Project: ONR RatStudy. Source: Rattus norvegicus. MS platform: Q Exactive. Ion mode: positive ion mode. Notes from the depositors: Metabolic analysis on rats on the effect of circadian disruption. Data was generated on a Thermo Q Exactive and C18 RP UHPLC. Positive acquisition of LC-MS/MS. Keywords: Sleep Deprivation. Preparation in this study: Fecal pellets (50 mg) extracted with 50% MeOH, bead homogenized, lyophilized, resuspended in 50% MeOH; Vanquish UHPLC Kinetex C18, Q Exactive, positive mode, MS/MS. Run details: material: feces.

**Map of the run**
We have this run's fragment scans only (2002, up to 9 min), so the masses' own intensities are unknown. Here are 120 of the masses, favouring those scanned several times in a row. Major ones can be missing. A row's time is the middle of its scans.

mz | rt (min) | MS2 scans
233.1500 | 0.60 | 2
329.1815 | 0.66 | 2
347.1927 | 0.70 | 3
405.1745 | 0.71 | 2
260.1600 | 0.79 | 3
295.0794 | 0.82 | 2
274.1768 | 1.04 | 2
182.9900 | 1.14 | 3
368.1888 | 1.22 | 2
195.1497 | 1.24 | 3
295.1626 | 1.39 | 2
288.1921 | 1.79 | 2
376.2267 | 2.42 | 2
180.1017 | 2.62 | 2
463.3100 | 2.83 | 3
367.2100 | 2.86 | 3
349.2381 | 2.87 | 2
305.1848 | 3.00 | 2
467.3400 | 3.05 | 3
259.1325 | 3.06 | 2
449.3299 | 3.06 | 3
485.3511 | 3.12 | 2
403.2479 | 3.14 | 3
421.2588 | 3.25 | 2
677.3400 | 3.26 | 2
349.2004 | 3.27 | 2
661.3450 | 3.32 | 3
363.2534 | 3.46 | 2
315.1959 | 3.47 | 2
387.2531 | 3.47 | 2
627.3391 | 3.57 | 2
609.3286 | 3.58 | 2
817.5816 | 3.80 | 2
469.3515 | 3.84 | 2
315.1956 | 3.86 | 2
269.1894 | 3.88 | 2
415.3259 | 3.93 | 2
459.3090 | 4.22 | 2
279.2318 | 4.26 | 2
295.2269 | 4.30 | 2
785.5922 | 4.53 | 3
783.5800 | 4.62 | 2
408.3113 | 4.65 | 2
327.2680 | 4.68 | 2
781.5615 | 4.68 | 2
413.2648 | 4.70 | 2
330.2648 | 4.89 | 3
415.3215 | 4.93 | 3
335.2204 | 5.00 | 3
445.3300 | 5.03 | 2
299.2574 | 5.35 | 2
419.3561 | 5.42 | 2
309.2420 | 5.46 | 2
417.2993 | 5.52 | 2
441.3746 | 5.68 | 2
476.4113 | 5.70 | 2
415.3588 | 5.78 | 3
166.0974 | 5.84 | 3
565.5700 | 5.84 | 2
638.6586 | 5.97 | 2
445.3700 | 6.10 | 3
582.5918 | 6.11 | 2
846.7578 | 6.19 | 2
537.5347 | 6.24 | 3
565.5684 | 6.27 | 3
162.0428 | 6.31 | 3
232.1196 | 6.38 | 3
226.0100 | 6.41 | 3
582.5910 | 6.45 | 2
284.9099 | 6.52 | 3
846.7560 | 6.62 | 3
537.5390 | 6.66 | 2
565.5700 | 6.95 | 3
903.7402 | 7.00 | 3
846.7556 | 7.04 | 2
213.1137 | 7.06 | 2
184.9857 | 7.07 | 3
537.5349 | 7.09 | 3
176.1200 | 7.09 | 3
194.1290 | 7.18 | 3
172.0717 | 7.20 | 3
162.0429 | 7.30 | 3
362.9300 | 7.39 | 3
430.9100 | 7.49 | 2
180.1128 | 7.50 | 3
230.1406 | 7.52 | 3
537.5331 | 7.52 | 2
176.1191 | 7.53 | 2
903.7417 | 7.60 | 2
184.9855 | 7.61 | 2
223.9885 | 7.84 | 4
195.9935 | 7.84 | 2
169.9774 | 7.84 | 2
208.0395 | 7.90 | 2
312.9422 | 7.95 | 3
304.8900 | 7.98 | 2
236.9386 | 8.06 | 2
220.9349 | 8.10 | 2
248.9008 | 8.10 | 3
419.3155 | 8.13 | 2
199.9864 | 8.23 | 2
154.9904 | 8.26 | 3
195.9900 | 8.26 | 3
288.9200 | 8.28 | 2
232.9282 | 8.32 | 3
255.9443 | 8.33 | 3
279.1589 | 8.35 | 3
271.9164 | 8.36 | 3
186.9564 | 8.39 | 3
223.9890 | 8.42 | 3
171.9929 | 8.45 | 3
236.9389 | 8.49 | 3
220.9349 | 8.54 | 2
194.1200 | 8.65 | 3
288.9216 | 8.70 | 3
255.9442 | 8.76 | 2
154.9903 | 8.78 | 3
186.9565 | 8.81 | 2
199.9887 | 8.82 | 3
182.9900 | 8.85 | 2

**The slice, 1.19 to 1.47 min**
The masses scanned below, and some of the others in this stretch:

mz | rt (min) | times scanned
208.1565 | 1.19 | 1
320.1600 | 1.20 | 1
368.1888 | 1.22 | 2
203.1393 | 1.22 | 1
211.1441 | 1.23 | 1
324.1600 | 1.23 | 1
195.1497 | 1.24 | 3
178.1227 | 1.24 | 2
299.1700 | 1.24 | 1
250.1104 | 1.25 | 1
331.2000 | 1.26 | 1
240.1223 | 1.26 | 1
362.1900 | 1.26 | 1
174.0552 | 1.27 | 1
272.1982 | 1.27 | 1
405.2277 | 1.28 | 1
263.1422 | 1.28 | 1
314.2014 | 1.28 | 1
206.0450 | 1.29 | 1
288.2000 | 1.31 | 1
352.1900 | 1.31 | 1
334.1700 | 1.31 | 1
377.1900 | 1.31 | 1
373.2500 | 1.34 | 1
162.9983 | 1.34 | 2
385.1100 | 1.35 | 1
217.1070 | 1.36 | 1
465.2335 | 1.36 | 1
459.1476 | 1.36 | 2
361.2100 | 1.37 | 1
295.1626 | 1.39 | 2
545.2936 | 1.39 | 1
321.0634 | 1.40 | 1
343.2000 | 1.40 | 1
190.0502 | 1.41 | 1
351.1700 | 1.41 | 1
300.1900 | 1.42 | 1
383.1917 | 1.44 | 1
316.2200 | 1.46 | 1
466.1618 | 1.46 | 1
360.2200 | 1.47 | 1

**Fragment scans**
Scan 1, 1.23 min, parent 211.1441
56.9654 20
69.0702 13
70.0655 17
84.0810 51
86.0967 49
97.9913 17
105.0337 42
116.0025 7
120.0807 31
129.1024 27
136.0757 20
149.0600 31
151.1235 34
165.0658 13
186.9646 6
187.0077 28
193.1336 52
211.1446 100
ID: Best ion formula, uncertain: C11H19N2O2+. (p = 0.54).
Peak assignments:
211.1446: C11H19N2O2+ precursor
193.1336: C11H17N2O+
151.1235: C9H15N2+
136.0757: C8H10NO+
129.1024: C6H13N2O+
120.0807: C8H10N+
105.0337: C7H5O+
86.0967: C5H12N+
84.0810: C5H10N+
70.0655: C4H8N+
69.0702: C5H9+

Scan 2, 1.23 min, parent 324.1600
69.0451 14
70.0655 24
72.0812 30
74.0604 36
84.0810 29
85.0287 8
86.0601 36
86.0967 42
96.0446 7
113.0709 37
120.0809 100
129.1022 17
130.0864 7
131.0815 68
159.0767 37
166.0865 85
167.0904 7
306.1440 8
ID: Small ions: 131.0815 C5H11N2O2+, 120.0809 C8H10N+, 113.0709 C5H9N2O+, 86.0967 C5H12N+, 86.0601 C4H8NO+, 85.0287 C4H5O2+, 84.0810 C5H10N+, 74.0604 C3H8NO+, 72.0812 C4H10N+, 70.0655 C4H8N+, 69.0451 C3H5N2+. Commonly read as 120.0809 (phenylalanine immonium), 86.0967 (leucine or isoleucine immonium), 84.0810 (lysine or pipecolate immonium), though other structures fit. No confident formula. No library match.

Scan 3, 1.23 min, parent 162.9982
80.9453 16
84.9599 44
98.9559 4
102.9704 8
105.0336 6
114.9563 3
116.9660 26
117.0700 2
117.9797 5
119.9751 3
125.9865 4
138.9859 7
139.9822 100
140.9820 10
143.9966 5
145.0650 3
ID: Likely inorganic or metal-containing ion. A better scan would help confirm this. (p = 0.78)

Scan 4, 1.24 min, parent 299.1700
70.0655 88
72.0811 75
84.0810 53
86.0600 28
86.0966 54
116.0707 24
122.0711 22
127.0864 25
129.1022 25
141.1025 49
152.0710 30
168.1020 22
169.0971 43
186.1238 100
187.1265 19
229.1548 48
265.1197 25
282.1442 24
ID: Neutral losses: NH3 to 282.1442. Formula candidates: C13H23N4O4+, score 0.74. The first would be C13H22N4O4 as [M+H]+. Under C13H23N4O4+: fragment formulas: 282.1442 C13H20N3O4+, 229.1548 C11H21N2O3+, 186.1238 C8H16N3O2+, 169.0971 C8H13N2O2+, 168.1020 C9H14NO2+, 152.0710 C8H10NO2+, 141.1025 C7H13N2O+, 129.1022 C6H13N2O+, 127.0864 C6H11N2O+, 122.0711 C6H8N3+, 116.0707 C5H10NO2+, 86.0966 C5H12N+, 86.0600 C4H8NO+, 84.0810 C5H10N+, 72.0811 C4H10N+, 70.0655 C4H8N+. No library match.

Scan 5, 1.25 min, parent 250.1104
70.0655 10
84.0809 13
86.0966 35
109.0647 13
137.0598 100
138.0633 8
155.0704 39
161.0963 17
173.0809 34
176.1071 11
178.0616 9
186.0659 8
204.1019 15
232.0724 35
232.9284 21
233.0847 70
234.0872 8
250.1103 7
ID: Best ion formula, uncertain: C10H20NO4S+. (p = 0.87).
Peak assignments:
250.1103: C10H20NO4S+ precursor
233.0847: C10H17O4S+
173.0809: C8H13O4+
155.0704: C8H11O3+
137.0598: C8H9O2+
109.0647: C7H9O+

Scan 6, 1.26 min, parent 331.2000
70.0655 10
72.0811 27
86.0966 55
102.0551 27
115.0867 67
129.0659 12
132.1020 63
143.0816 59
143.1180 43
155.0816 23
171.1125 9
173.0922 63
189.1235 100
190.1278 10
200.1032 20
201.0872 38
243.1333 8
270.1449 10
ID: Best ion formula, uncertain: C14H27N4O5+. A better scan would help confirm this. (p = 0.74).
Peak assignments:
270.1449: C12H20N3O4+
243.1333: C11H19N2O4+
201.0872: C8H13N2O4+
200.1032: C8H14N3O3+
189.1235: C8H17N2O3+
173.0922: C7H13N2O3+
171.1125: C8H15N2O2+
155.0816: C7H11N2O2+
143.1180: C7H15N2O+
143.0816: C6H11N2O2+
132.1020: C6H14NO2+
129.0659: C5H9N2O2+
115.0867: C5H11N2O+
102.0551: C4H8NO2+
86.0966: C5H12N+
72.0811: C4H10N+
70.0655: C4H8N+

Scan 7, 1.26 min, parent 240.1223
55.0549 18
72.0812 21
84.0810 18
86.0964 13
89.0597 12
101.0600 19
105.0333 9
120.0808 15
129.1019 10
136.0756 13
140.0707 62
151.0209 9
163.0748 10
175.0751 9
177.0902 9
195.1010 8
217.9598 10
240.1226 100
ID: Ion C12H18NO4+, likely [M+H]+ of C12H17NO4; structure open. A better scan would help confirm this. (p = 0.76).
Peak assignments:
240.1226: C12H18NO4+ precursor
195.1010: C11H15O3+
177.0902: C11H13O2+
175.0751: C11H11O2+
163.0748: C10H11O2+
140.0707: C7H10NO2+
136.0756: C8H10NO+
120.0808: C8H10N+
105.0333: C7H5O+
101.0600: C5H9O2+
89.0597: C4H9O2+
86.0964: C5H12N+
84.0810: C5H10N+
72.0812: C4H10N+
55.0549: C4H7+

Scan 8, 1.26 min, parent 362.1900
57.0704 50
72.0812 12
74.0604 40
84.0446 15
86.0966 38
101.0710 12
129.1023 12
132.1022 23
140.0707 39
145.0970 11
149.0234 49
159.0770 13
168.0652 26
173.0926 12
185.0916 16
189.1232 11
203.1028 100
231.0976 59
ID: Ion C15H28N3O7+, likely [M+H]+ of C15H27N3O7; structure open. (p = 0.95). Likely class: Polypeptides.
Chance of each structure for C15H27N3O7 [M+H]+:
0.25 Thr-Glu-Leu, CC(C)CC(NC(=O)C(CCC(=O)O)NC(=O)C(N)C(C)O)C(=O)O
0.09 Thr-Glu-Ile, CCC(C)C(NC(=O)C(CCC(=O)O)NC(=O)C(N)C(C)O)C(=O)O
0.66 something else
Peak assignments:
231.0976: C9H15N2O5+
203.1028: C8H15N2O4+
189.1232: C8H17N2O3+
185.0916: C8H13N2O3+
173.0926: C7H13N2O3+
168.0652: C8H10NO3+
159.0770: C6H11N2O3+
149.0234: C8H5O3+
145.0970: C6H13N2O2+
140.0707: C7H10NO2+
132.1022: C6H14NO2+
129.1023: C6H13N2O+
101.0710: C4H9N2O+
86.0966: C5H12N+
84.0446: C4H6NO+
74.0604: C3H8NO+
72.0812: C4H10N+
57.0704: C4H9+

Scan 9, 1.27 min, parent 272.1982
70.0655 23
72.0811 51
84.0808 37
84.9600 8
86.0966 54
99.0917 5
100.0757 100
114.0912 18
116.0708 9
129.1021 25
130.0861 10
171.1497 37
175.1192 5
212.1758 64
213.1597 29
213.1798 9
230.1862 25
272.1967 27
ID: Ion C13H26N3O3+, likely [M+H]+ of C13H25N3O3; structure open. (p = 0.70).
Peak assignments:
272.1967: C13H26N3O3+ precursor
230.1862: C11H24N3O2+
213.1597: C11H21N2O2+
212.1758: C11H22N3O+
171.1497: C9H19N2O+
130.0861: C6H12NO2+
129.1021: C6H13N2O+
116.0708: C5H10NO2+
114.0912: C6H12NO+
100.0757: C5H10NO+
99.0917: C5H11N2+
86.0966: C5H12N+
84.0808: C5H10N+
72.0811: C4H10N+
70.0655: C4H8N+

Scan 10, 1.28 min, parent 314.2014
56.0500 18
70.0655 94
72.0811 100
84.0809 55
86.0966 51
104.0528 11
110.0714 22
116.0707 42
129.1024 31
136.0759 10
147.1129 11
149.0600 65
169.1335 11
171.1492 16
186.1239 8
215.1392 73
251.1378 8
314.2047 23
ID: Small ions: 86.0966 C5H12N+, 84.0809 C5H10N+, 72.0811 C4H10N+, 70.0655 C4H8N+, 56.0500 C3H6N+. Commonly read as 86.0966 (leucine or isoleucine immonium), 84.0809 (lysine or pipecolate immonium), 70.0655 (proline immonium), though other structures fit. No confident formula. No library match.

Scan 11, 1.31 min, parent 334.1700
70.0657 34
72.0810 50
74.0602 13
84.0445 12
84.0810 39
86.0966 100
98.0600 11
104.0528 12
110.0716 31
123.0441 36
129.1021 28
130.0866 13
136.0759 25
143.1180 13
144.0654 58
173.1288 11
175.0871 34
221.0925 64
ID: Small ions: 144.0654 C6H10NO3+, 130.0866 C6H12NO2+, 86.0966 C5H12N+, 84.0810 C5H10N+, 84.0445 C4H6NO+, 74.0602 C3H8NO+, 72.0810 C4H10N+, 70.0657 C4H8N+. Commonly read as 86.0966 (leucine or isoleucine immonium), 84.0810 (lysine or pipecolate immonium), 70.0657 (proline immonium), though other structures fit. No confident formula. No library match.

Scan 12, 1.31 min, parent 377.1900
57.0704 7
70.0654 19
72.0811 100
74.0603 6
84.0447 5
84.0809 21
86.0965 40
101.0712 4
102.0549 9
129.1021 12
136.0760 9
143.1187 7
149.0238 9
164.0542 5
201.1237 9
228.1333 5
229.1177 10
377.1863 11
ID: Small ions: 143.1187 C7H15N2O+, 136.0760 C8H10NO+, 102.0549 C4H8NO2+, 86.0965 C5H12N+, 84.0809 C5H10N+, 74.0603 C3H8NO+, 72.0811 C4H10N+, 70.0654 C4H8N+, 57.0704 C4H9+. Commonly read as 86.0965 (leucine or isoleucine immonium), 84.0809 (lysine or pipecolate immonium), 70.0654 (proline immonium), though other structures fit. No confident formula. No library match.

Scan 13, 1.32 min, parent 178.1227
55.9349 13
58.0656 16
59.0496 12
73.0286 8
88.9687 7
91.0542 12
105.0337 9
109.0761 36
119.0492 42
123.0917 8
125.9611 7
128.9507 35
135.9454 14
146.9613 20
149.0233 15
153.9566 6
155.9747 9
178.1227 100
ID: [M]+ of C11H16NO; best candidate, uncertain: trimethyl(phenacyl)azanium, C[N+](C)(C)CC(=O)c1ccccc1.

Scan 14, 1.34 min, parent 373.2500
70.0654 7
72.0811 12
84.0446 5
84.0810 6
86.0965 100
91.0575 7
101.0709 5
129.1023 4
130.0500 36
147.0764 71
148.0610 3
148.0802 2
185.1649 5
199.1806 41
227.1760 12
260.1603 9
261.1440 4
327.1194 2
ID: Small ions: 147.0764 C5H11N2O3+, 130.0500 C5H8NO3+, 101.0709 C4H9N2O+, 86.0965 C5H12N+, 84.0810 C5H10N+, 84.0446 C4H6NO+, 72.0811 C4H10N+, 70.0654 C4H8N+. Commonly read as 86.0965 (leucine or isoleucine immonium), though other structures fit. Formula candidates: C22H33N2O3+, score 0.10. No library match.

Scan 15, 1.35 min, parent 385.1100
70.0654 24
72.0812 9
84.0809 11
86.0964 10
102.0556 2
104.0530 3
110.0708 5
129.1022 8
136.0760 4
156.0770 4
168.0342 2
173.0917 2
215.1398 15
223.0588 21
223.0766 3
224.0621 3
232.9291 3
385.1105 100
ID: Neutral losses: C6H10O5 to 223.0588. Small ions: 173.0917 C7H13N2O3+, 136.0760 C8H10NO+, 110.0708 C5H8N3+, 102.0556 C4H8NO2+, 86.0964 C5H12N+, 84.0809 C5H10N+, 72.0812 C4H10N+, 70.0654 C4H8N+. Commonly read as 136.0760 (tyrosine immonium), 110.0708 (histidine immonium), 86.0964 (leucine or isoleucine immonium), though other structures fit. No confident formula. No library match.

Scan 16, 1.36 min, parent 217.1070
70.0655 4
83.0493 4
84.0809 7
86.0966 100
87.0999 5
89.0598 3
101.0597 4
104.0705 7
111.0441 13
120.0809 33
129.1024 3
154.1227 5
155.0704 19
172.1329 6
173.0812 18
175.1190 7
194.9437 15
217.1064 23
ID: Small ions: 120.0809 C8H10N+, 86.0966 C5H12N+, 84.0809 C5H10N+. Commonly read as 120.0809 (phenylalanine immonium), 86.0966 (leucine or isoleucine immonium), though other structures fit. No confident formula. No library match.

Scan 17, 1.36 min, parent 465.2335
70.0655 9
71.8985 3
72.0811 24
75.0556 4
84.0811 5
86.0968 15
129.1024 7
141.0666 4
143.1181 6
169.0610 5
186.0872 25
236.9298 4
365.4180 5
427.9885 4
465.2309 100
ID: Small ions: 86.0968 C5H12N+, 84.0811 C5H10N+, 75.0556 C2H7N2O+, 72.0811 C4H10N+, 70.0655 C4H8N+. Commonly read as 86.0968 (leucine or isoleucine immonium), 84.0811 (lysine or pipecolate immonium), 70.0655 (proline immonium), though other structures fit. No confident formula. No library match.

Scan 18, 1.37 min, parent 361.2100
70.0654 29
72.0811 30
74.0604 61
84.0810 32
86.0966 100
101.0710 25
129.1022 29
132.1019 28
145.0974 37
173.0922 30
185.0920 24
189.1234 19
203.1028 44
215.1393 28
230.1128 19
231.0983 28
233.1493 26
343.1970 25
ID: Ion C15H29N4O6+, likely [M+H]+ of C15H28N4O6; structure open. A better scan would help confirm this. (p = 0.77).
Peak assignments:
343.1970: C15H27N4O5+
233.1493: C10H21N2O4+
231.0983: C9H15N2O5+
230.1128: C9H16N3O4+
215.1393: C10H19N2O3+
203.1028: C8H15N2O4+
189.1234: C8H17N2O3+
185.0920: C8H13N2O3+
173.0922: C7H13N2O3+
145.0974: C6H13N2O2+
132.1019: C6H14NO2+
129.1022: C6H13N2O+
101.0710: C4H9N2O+
86.0966: C5H12N+
84.0810: C5H10N+
74.0604: C3H8NO+
72.0811: C4H10N+
70.0654: C4H8N+

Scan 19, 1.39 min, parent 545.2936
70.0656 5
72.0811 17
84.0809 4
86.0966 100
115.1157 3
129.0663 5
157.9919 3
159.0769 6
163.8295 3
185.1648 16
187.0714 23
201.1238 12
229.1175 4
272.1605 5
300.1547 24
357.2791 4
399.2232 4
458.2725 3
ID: Best ion formula, uncertain: C23H41N6O9+. This spectrum alone may not be enough to confirm it. (p = 0.70).
Peak assignments:
300.1547: C13H22N3O5+
272.1605: C12H22N3O4+
201.1238: C9H17N2O3+
187.0714: C7H11N2O4+
185.1648: C10H21N2O+
159.0769: C6H11N2O3+
129.0663: C5H9N2O2+
86.0966: C5H12N+
84.0809: C5H10N+
72.0811: C4H10N+
70.0656: C4H8N+

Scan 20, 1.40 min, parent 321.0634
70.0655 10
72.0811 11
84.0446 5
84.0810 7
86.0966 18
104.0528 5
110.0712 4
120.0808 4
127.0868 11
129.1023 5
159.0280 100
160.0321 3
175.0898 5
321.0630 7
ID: [M+Na]+ of C11H14N4O4S; best candidate, uncertain: 5'-Methylthioinosine, CSCC1OC(n2cnc3c(=O)[nH]cnc32)C(O)C1O. (p = 0.52).
Chance of each structure for C11H14N4O4S [M+Na]+:
0.52 5'-Methylthioinosine, CSCC1OC(n2cnc3c(=O)[nH]cnc32)C(O)C1O
0.05 CC1(n2cnc3c(=O)[nH]cnc32)OC(CO)C(O)C1S
0.04 CSC1OC(Cn2cnc3c(=O)[nH]cnc32)C(O)C1O
0.39 something else
Peak assignments:
321.0630: C11H14N4NaO4S+ precursor
159.0280: C5H4N4NaO+
127.0868: C6H11N2O+
120.0808: C8H10N+
110.0712: C5H8N3+
104.0528: C4H10NS+
86.0966: C5H12N+
84.0810: C5H10N+
84.0446: C4H6NO+
72.0811: C4H10N+
70.0655: C4H8N+

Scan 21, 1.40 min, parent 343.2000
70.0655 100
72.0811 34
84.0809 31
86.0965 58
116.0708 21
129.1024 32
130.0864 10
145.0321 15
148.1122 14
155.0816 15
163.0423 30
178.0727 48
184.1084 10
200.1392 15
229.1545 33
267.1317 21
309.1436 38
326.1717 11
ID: Elutes with scan 18, and the two masses fit one molecule, C15H28N4O6, as [M+H]+ there and [M+H-H2O]+ here. That would make the ion C15H27N4O5+.
Peak assignments:
326.1717: C15H24N3O5+
229.1545: C11H21N2O3+
200.1392: C9H18N3O2+
184.1084: C8H14N3O2+
155.0816: C7H11N2O2+
148.1122: C10H14N+
130.0864: C6H12NO2+
129.1024: C6H13N2O+
116.0708: C5H10NO2+
86.0965: C5H12N+
84.0809: C5H10N+
72.0811: C4H10N+
70.0655: C4H8N+

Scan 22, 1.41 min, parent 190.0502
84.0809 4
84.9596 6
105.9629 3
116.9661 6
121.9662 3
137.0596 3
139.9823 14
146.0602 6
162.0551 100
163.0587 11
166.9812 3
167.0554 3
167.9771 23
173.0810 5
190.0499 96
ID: Likely Kynurenic acid, O=C(O)c1cc(=O)c2ccccc2[nH]1 (C10H7NO3, [M+H]+). (p = 0.75).
Chance of each structure for C10H7NO3 [M+H]+:
0.75 Kynurenic acid, O=C(O)c1cc(=O)c2ccccc2[nH]1
0.25 something else
Peak assignments:
190.0499: C10H8NO3+ precursor
162.0551: C9H8NO2+
146.0602: C9H8NO+

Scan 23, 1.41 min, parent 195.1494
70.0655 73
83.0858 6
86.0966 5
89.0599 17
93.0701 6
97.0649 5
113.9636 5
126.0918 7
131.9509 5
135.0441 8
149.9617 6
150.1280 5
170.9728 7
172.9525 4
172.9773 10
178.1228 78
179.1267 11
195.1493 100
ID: Ion C11H19N2O+, likely [M+NH4]+ of C11H15NO; structure open. A better scan would help confirm this. (p = 0.81).
Peak assignments:
195.1493: C11H19N2O+ precursor
178.1228: C11H16NO+
150.1280: C10H16N+
126.0918: C7H12NO+
97.0649: C6H9O+
93.0701: C7H9+
86.0966: C5H12N+
83.0858: C6H11+
70.0655: C4H8N+

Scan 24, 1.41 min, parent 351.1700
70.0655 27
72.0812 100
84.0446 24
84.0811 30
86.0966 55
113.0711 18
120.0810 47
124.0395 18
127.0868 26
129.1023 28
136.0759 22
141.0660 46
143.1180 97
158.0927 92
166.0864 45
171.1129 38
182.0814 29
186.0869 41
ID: Small ions: 141.0660 C6H9N2O2+, 120.0810 C8H10N+, 113.0711 C5H9N2O+, 86.0966 C5H12N+, 84.0811 C5H10N+, 84.0446 C4H6NO+, 72.0812 C4H10N+, 70.0655 C4H8N+. Commonly read as 120.0810 (phenylalanine immonium), 86.0966 (leucine or isoleucine immonium), 84.0811 (lysine or pipecolate immonium), though other structures fit. Formula candidates: C13H27N4O5S+, score 0.12. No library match.

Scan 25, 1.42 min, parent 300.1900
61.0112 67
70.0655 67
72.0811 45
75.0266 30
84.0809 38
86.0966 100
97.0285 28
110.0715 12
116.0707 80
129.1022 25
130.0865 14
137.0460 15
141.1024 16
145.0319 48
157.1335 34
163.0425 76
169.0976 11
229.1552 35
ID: Ion C14H26N3O4+, likely [M+H]+ of C14H25N3O4; structure open. (p = 0.90). Likely class: Carboxylic acids and derivatives.
Chance of each structure for C14H25N3O4 [M+H]+:
0.33 Ala-Ile-Pro, CCC(C)C(NC(=O)C(C)N)C(=O)N1CCCC1C(=O)O
0.09 Ala-Leu-Pro, CC(C)CC(NC(=O)C(C)N)C(=O)N1CCCC1C(=O)O
0.04 Leu-Ala-Pro, CC(C)CC(N)C(=O)NC(C)C(=O)N1CCCC1C(=O)O
0.54 something else
Peak assignments:
229.1552: C11H21N2O3+
169.0976: C8H13N2O2+
157.1335: C8H17N2O+
141.1024: C7H13N2O+
130.0865: C6H12NO2+
129.1022: C6H13N2O+
116.0707: C5H10NO2+
110.0715: C5H8N3+
97.0285: C5H5O2+
86.0966: C5H12N+
84.0809: C5H10N+
72.0811: C4H10N+
70.0655: C4H8N+

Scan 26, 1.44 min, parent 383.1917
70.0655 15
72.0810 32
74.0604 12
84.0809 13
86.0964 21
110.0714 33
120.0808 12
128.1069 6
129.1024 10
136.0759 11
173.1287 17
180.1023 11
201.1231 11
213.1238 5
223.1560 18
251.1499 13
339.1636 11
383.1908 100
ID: Comes out with scan 18, and the two masses fit one molecule, C15H28N4O6, as [M+H]+ there and [M+Na]+ here. From this scan alone: Neutral losses: C5H8O4 to 251.1499. Small ions: 120.0808 C8H10N+, 86.0964 C5H12N+, 84.0809 C5H10N+, 74.0604 C3H8NO+, 72.0810 C4H10N+, 70.0655 C4H8N+. Commonly read as 120.0808 (phenylalanine immonium), 86.0964 (leucine or isoleucine immonium), 84.0809 (lysine or pipecolate immonium), though other structures fit. No confident formula. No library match.

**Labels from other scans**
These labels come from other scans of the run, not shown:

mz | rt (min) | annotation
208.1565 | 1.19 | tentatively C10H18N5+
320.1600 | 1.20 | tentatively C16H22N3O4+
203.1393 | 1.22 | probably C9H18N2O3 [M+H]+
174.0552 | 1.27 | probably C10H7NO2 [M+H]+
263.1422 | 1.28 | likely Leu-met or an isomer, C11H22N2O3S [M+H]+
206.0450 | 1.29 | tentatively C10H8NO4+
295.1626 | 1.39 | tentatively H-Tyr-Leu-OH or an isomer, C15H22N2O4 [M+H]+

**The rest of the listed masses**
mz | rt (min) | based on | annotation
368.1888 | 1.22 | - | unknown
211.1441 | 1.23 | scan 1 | tentatively C11H19N2O2+
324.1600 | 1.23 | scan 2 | unknown
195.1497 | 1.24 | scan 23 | probably C11H15NO [M+NH4]+
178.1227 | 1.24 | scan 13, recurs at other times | tentatively trimethyl(phenacyl)azanium, C11H16NO [M]+ (perhaps background, or a peak's tail)
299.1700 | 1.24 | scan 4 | unknown
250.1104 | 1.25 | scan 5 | tentatively C10H20NO4S+
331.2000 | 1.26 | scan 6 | tentatively C14H27N4O5+
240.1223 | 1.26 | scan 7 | probably C12H17NO4 [M+H]+
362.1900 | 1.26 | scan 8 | probably C15H27N3O7 [M+H]+
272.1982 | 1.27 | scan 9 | probably C13H25N3O3 [M+H]+
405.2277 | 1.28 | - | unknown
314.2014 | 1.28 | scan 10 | unknown
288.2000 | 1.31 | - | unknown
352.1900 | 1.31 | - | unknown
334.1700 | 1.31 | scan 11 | unknown
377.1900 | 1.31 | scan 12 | unknown
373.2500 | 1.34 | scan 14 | unknown
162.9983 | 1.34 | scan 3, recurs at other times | probably an inorganic or metal-containing ion (perhaps background, or a peak's tail)
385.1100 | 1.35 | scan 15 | unknown
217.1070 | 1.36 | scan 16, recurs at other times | unknown (perhaps background, or a peak's tail)
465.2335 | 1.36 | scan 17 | unknown
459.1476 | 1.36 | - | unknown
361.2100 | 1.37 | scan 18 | probably C15H28N4O6 [M+H]+
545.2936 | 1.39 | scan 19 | tentatively C23H41N6O9+
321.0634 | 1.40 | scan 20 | tentatively 5'-Methylthioinosine, C11H14N4O4S [M+Na]+
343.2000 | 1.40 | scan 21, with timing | probably [M+H-H2O]+ of the molecule that gives 361.2100 (C15H28N4O6)
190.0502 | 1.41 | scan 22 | likely Kynurenic acid, C10H7NO3 [M+H]+
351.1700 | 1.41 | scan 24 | unknown
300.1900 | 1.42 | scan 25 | probably C14H25N3O4 [M+H]+
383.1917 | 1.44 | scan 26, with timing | probably [M+Na]+ of the molecule that gives 361.2100 (C15H28N4O6)
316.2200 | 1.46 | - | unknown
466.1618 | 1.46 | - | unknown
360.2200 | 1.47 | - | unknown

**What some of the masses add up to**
- At 1.37 min, 3 masses probably come from one molecule, C15H28N4O6: 361.2100 [M+H]+, 383.1917 [M+Na]+ and 343.2000 [M+H-H2O]+.